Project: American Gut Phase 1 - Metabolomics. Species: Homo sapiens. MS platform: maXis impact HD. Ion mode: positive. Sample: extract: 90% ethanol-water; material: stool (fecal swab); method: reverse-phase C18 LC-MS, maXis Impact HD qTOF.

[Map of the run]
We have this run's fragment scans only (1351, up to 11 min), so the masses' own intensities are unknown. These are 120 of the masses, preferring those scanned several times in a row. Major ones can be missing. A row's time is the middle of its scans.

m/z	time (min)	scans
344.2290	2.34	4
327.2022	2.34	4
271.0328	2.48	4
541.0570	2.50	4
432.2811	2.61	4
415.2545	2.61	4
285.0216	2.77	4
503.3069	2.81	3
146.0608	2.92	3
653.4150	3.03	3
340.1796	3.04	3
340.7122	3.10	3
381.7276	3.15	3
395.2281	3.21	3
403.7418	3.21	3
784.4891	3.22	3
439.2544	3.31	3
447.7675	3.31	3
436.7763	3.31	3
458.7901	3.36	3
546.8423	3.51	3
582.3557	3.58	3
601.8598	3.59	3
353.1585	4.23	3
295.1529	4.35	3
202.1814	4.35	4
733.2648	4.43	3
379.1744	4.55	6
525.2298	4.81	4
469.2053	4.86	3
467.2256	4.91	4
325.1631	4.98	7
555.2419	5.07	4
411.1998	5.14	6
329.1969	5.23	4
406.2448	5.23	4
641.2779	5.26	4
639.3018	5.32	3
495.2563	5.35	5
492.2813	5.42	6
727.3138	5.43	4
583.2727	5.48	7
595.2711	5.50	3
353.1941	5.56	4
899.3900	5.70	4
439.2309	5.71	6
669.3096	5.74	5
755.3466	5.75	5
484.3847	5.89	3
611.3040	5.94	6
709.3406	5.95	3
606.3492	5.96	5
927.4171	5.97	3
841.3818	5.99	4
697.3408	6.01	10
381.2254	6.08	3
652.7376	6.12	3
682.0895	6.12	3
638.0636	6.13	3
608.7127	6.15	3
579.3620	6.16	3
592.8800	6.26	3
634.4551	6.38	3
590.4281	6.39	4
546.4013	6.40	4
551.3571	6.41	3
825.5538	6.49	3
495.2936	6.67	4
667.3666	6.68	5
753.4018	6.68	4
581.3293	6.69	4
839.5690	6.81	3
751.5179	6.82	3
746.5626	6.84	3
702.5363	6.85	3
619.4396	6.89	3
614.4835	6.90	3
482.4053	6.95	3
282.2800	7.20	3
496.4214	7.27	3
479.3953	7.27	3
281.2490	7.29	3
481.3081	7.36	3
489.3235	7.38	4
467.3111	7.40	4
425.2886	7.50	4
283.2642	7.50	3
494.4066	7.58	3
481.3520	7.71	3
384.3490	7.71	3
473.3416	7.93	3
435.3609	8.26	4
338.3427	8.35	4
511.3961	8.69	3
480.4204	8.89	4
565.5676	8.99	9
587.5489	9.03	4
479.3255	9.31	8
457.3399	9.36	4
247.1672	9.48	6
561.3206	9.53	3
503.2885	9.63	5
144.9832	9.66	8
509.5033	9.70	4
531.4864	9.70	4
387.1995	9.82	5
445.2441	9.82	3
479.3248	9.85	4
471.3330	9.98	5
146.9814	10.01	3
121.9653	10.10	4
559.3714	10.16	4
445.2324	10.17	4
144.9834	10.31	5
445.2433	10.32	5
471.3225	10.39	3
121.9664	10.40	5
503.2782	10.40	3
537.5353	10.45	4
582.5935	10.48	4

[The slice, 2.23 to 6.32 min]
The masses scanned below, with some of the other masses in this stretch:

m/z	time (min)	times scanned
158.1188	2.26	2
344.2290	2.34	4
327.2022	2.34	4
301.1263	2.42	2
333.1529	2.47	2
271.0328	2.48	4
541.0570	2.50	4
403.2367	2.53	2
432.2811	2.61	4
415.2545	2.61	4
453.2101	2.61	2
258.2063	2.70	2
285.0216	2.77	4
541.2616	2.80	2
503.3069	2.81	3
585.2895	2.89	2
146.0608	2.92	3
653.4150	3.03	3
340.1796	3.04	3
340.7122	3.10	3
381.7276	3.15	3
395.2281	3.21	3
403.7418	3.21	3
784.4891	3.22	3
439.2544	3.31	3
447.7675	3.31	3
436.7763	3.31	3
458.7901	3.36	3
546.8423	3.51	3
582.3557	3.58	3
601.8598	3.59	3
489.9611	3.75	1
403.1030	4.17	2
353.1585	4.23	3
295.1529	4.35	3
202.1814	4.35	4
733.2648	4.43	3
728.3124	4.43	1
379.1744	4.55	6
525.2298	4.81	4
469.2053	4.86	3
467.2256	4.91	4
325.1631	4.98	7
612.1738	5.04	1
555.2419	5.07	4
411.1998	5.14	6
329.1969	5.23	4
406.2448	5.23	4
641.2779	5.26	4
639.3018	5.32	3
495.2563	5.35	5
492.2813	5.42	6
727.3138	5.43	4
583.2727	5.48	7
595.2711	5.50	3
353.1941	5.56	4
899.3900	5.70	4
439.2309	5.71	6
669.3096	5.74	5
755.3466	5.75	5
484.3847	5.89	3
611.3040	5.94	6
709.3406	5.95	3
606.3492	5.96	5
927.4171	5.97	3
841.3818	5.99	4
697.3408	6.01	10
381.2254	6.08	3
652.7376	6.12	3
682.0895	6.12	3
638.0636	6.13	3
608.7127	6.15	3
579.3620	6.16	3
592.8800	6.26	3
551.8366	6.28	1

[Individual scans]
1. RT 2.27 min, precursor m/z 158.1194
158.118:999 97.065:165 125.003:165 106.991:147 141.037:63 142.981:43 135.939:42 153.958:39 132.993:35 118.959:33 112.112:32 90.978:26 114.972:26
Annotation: Low-mass fragments fit 97.065 C6H9O+.

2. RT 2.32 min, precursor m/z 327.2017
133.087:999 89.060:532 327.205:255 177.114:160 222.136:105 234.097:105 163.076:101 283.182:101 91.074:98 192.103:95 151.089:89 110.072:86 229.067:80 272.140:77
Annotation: C14H30O8, seen as [M+H]+; assigned to heptaethylene glycol, OCCOCCOCCOCCOCCOCCOCCO. A better scan would help confirm this.
Peak assignments:
  163.076 = C10H11O2+
  89.060 = C4H9O2+ (piece *CCOCCO)
Candidates for C14H30O8 [M+H]+, with the chance of each:
  0.93 heptaethylene glycol, OCCOCCOCCOCCOCCOCCOCCO
  0.07 not listed

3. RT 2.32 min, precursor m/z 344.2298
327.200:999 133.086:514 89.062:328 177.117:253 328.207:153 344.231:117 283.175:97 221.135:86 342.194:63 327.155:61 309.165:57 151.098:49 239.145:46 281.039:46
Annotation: Comes out with scan 2, and the two masses fit one molecule, C14H30O8, as [M+H]+ there and [M+NH4]+ here. Likely heptaethylene glycol, OCCOCCOCCOCCOCCOCCOCCO (C14H30O8, [M+NH4]+). A better scan would help confirm this.
Peak assignments:
  344.231 = precursor
  327.200 = C14H31O8+ (NH3 lost)
  283.175 = C12H27O7+ (piece *OCCOCCOCCOCCOCCOCCO)
Candidates for C14H30O8 [M+NH4]+, with the chance of each:
  0.86 heptaethylene glycol, OCCOCCOCCOCCOCCOCCOCCO
  0.14 not listed

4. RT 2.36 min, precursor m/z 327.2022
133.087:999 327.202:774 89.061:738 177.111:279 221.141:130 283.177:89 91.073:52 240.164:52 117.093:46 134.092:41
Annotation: C14H30O8, seen as [M+H]+; assigned to heptaethylene glycol, OCCOCCOCCOCCOCCOCCOCCO. Class: Organooxygen compounds. A better scan would help confirm this.
Peak assignments:
  327.202 = precursor
  177.111 = C8H17O4+ (piece *CCOCCOCCOCCO)
Candidates for C14H30O8 [M+H]+, with the chance of each:
  0.92 heptaethylene glycol, OCCOCCOCCOCCOCCOCCOCCO
  0.08 not listed

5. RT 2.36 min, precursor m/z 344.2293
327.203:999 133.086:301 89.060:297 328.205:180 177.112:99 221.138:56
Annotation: Elutes with scan 2, and the two masses fit one molecule, C14H30O8, as [M+H]+ there and [M+NH4]+ here. The ion is then C14H34NO8+.

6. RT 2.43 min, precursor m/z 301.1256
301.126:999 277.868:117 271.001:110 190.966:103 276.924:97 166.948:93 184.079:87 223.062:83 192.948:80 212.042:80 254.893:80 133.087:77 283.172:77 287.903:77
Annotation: The ion is C12H22NaO7+. This ion alone may not settle the call.

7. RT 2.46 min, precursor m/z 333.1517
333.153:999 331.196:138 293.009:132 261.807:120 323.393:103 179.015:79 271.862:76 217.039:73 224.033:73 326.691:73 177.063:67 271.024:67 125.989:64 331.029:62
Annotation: The ion is C13H26NaO8+. This ion alone may not settle the call.

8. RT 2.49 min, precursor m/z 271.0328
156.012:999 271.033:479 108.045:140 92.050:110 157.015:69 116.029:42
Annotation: Putatively sulfamethizole (C9H10N4O2S2, [M+H]+): Cc1nnc(NS(=O)(=O)c2ccc(N)cc2)s1 Regioisomers cannot be ruled out by MS2.
Peak assignments:
  271.033 = precursor
  108.045 = C6H6NO+
  92.050 = C6H6N+ (piece *c1ccc(N)cc1)

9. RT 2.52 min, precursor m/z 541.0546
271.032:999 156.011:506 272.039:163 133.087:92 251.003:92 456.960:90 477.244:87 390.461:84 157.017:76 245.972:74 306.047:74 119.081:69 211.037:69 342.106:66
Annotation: Elutes with scan 8, and the two masses fit one molecule, C9H10N4O2S2, as [M+H]+ there and [2M+H]+ here. Going by this scan only: Possibly a dimer of the ion at 271.032.

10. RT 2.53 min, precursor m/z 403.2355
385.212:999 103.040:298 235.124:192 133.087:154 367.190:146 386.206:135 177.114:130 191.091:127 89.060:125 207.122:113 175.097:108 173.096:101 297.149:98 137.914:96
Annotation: Low-mass fragments fit 103.040 C4H7O3+, 89.060 C4H9O2+.

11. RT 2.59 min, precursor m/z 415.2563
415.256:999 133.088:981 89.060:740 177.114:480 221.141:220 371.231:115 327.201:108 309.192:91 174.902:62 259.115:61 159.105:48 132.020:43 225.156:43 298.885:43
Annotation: The ion is C18H39O10+. A better scan would help confirm this.

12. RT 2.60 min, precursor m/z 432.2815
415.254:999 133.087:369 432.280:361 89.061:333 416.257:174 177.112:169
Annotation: [M+NH4]+ of C18H38O10; best candidate, uncertain: Nonaethylene glycol, OCCOCCOCCOCCOCCOCCOCCOCCOCCO. This ion alone may not settle the call.
Peak assignments:
  432.280 = precursor
  415.254 = C18H39O10+ (NH3 lost)
  177.112 = C8H17O4+

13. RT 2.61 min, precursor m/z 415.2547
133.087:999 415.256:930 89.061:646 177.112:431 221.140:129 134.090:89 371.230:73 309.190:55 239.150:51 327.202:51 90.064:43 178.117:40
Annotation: Elutes with scan 12, and together they fit one molecule, C18H38O10, as [M+NH4]+ there and [M+H]+ here. That would make the ion C18H39O10+.

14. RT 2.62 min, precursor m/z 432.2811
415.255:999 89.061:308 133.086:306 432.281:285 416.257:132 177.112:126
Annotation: Likely Nonaethylene glycol, OCCOCCOCCOCCOCCOCCOCCOCCOCCO (C18H38O10, [M+NH4]+).
Peak assignments:
  432.281 = precursor
  415.255 = C18H39O10+ (NH3 lost)
  177.112 = C8H17O4+ (piece *CCOCCOCCOCCO)
Candidates for C18H38O10 [M+NH4]+, with the chance of each:
  0.87 Nonaethylene glycol, OCCOCCOCCOCCOCCOCCOCCOCCOCCO
  0.13 not listed

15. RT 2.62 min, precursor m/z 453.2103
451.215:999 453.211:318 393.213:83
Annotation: Elutes with scan 14, and the two masses fit one molecule, C18H38O10, as [M+NH4]+ there and [M+K]+ here. That would make the ion C18H38KO10+.

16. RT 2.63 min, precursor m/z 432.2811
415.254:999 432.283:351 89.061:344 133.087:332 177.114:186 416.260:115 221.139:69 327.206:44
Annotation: [M+NH4]+ of C18H38O10; best candidate, uncertain: Nonaethylene glycol, OCCOCCOCCOCCOCCOCCOCCOCCOCCO. This ion alone may not settle the call.
Peak assignments:
  432.283 = precursor
  415.254 = C18H39O10+ (NH3 lost)
  221.139 = C10H21O5+
  177.114 = C11H15NO+•

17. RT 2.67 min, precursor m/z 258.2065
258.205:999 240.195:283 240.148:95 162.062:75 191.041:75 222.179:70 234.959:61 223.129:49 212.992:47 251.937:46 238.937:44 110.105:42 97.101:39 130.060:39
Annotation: Best ion formula, uncertain: C14H28NO3+.

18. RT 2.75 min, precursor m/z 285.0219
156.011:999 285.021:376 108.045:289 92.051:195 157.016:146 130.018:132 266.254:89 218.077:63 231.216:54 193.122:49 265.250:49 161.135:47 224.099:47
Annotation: Likely Sulfachloropyridazine, Nc1ccc(S(=O)(=O)Nc2ccc(Cl)nn2)cc1 (C10H9ClN4O2S, [M+H]+).
Peak assignments:
  285.021 = precursor
  156.011 = C6H6NO2S+ (piece *S(=O)(=O)c1ccc(N)cc1)
  108.045 = C6H6NO+
Candidates for C10H9ClN4O2S [M+H]+, with the chance of each:
  0.89 Sulfachloropyridazine, Nc1ccc(S(=O)(=O)Nc2ccc(Cl)nn2)cc1
  0.04 Sulfaclozine, Nc1ccc(S(=O)(=O)Nc2cncc(Cl)n2)cc1
  0.07 not listed

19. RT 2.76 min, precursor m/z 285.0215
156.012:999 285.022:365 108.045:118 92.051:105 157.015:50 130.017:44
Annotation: C10H9ClN4O2S, seen as [M+H]+; assigned to Sulfachloropyridazine, Nc1ccc(S(=O)(=O)Nc2ccc(Cl)nn2)cc1.

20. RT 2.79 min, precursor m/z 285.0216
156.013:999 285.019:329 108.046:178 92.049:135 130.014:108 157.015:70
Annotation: The ion is C10H10ClN4O2S+. A better scan would help confirm this.

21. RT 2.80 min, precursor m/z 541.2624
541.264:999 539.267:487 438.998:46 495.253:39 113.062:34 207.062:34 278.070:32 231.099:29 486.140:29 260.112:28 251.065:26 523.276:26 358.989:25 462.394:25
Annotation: Best ion formula, uncertain: C22H46KO12+. This ion alone may not settle the call.

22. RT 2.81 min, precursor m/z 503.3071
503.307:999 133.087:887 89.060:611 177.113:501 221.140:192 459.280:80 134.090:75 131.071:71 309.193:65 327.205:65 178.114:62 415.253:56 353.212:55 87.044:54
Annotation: The ion is C22H47O12+. A better scan would help confirm this.

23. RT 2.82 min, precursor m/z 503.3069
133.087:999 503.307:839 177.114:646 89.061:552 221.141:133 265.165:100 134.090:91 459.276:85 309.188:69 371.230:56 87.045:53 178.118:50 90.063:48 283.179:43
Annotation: The ion is C22H47O12+. A better scan would help confirm this.

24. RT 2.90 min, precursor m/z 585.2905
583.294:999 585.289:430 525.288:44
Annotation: Best ion formula, uncertain: C24H50KO13+. A better scan would help confirm this. Some main peaks are unassigned, so the spectrum may be mixed.

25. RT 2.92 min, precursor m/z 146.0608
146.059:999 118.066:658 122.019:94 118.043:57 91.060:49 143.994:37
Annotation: Best ion formula, uncertain: C9H8NO+. A better scan would help confirm this.
Peak assignments:
  146.059 = precursor
  118.066 = C8H8N+ (CO lost)

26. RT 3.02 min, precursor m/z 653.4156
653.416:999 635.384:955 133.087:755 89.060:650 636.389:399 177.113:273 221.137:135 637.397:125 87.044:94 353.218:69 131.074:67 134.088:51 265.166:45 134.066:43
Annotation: Low-mass fragments fit 89.060 C4H9O2+, 87.044 C4H7O2+. Commonly read as 89.060 (polyethylene glycol unit), though other structures fit.

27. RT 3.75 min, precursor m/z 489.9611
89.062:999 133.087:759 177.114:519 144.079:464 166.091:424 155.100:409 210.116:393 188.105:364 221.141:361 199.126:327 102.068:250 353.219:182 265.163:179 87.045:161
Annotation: Low-mass fragments fit 87.045 C4H7O2+.

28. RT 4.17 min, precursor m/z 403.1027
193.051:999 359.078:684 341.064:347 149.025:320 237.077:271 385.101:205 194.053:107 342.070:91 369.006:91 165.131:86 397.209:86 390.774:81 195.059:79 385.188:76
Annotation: The ion is C20H19O9+. A better scan would help confirm this.

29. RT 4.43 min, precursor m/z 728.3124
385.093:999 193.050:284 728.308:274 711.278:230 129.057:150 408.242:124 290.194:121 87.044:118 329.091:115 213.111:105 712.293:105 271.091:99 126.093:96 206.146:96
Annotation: Low-mass fragments fit 87.044 C4H7O2+.

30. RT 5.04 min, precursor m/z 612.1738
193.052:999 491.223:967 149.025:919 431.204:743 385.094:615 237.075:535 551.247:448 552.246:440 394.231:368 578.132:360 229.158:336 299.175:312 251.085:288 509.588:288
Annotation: Best ion formula, uncertain: C30H30NO13+. This ion alone may not settle the call.

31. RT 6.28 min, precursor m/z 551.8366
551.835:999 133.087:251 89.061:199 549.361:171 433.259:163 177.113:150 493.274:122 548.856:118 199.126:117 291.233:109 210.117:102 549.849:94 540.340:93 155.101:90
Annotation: No confident match or formula.

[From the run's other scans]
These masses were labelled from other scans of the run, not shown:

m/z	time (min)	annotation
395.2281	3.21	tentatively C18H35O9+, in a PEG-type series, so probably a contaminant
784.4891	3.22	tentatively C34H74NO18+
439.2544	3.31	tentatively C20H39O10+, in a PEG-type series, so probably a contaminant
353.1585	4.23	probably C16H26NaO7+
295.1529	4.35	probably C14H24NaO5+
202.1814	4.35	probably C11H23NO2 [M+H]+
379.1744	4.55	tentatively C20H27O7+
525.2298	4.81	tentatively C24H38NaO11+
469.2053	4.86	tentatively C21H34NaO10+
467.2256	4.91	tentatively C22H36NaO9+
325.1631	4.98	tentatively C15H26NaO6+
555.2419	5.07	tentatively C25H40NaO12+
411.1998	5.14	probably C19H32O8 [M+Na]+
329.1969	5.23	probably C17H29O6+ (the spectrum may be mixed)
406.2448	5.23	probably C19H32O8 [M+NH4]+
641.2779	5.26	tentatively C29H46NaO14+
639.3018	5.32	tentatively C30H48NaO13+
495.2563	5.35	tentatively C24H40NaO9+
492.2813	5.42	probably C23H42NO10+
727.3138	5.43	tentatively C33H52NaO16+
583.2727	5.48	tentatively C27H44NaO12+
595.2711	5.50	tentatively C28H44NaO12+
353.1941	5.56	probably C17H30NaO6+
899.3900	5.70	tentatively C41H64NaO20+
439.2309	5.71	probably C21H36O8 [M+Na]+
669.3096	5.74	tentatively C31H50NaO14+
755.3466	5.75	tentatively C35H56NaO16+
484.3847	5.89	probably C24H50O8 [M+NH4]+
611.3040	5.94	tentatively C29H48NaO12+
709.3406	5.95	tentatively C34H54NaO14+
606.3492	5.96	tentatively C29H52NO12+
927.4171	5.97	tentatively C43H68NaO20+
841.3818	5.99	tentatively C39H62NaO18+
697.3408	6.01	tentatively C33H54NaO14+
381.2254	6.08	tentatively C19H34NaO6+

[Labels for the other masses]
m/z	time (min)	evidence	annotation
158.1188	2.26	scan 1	unlabelled
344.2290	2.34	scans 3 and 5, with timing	probably [M+NH4]+ of the molecule that gives 327.2022 (likely heptaethylene glycol), usually a lab contaminant
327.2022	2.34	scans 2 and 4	likely heptaethylene glycol, C14H30O8 [M+H]+, usually a lab contaminant
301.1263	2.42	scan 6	probably C12H22NaO7+
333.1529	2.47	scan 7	probably C13H26NaO8+
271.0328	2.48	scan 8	putatively sulfamethizole, C9H10N4O2S2 [M+H]+, often an added standard
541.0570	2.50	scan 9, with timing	probably [2M+H]+ of the molecule that gives 271.0328 (putatively sulfamethizole), often an added standard
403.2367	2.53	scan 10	unlabelled
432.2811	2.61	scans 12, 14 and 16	likely Nonaethylene glycol, C18H38O10 [M+NH4]+, usually a lab contaminant
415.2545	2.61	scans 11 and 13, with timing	probably [M+H]+ of the molecule that gives 432.2811 (likely Nonaethylene glycol), usually a lab contaminant
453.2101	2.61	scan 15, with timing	probably [M+K]+ of the molecule that gives 432.2811 (likely Nonaethylene glycol), usually a lab contaminant
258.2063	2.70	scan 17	tentatively C14H28NO3+
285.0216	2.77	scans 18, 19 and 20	likely Sulfachloropyridazine, C10H9ClN4O2S [M+H]+, often an added standard
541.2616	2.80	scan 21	tentatively C22H46KO12+
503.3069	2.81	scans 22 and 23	probably C22H47O12+
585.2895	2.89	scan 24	tentatively C24H50KO13+ (the spectrum may be mixed)
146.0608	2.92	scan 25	tentatively C9H8NO+
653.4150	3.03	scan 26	unlabelled
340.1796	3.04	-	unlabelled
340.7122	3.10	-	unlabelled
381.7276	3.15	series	probably an ethoxylated polymer, one of a series with steps of C2H4O
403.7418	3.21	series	probably an ethoxylated polymer, one of a series with steps of C2H4O
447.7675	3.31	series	probably an ethoxylated polymer, one of a series with steps of C2H4O
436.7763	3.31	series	probably an ethoxylated polymer, one of a series with steps of C2H4O
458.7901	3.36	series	probably an ethoxylated polymer, one of a series with steps of C2H4O
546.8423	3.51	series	probably an ethoxylated polymer, one of a series with steps of C2H4O
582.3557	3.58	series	probably an ethoxylated polymer, one of a series with steps of C2H4O
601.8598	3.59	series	probably an ethoxylated polymer, one of a series with steps of C2H4O
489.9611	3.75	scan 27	unlabelled
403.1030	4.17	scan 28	probably C20H19O9+
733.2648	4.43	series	probably an ethoxylated polymer, one of a series with steps of C2H4O
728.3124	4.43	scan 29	unlabelled
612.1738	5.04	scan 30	tentatively C30H30NO13+
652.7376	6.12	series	probably an ethoxylated polymer, one of a series with steps of C2H4O
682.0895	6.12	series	probably an ethoxylated polymer, one of a series with steps of C2H4O
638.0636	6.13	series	probably an ethoxylated polymer, one of a series with steps of C2H4O
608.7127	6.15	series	probably an ethoxylated polymer, one of a series with steps of C2H4O
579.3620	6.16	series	probably an ethoxylated polymer, one of a series with steps of C2H4O
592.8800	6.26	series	probably an ethoxylated polymer, one of a series with steps of C2H4O
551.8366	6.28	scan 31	unlabelled

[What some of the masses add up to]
- At 2.34 min, 2 masses probably come from one molecule, likely heptaethylene glycol (C14H30O8), usually a lab contaminant: 327.2022 [M+H]+ and 344.2290 [M+NH4]+.
- At 2.48 min, 2 masses probably come from one molecule, putatively sulfamethizole (C9H10N4O2S2), often an added standard: 271.0328 [M+H]+ and 541.0570 [2M+H]+.
- At 2.61 min, 3 masses probably come from one molecule, likely Nonaethylene glycol (C18H38O10), usually a lab contaminant: 432.2811 [M+NH4]+, 415.2545 [M+H]+ and 453.2101 [M+K]+.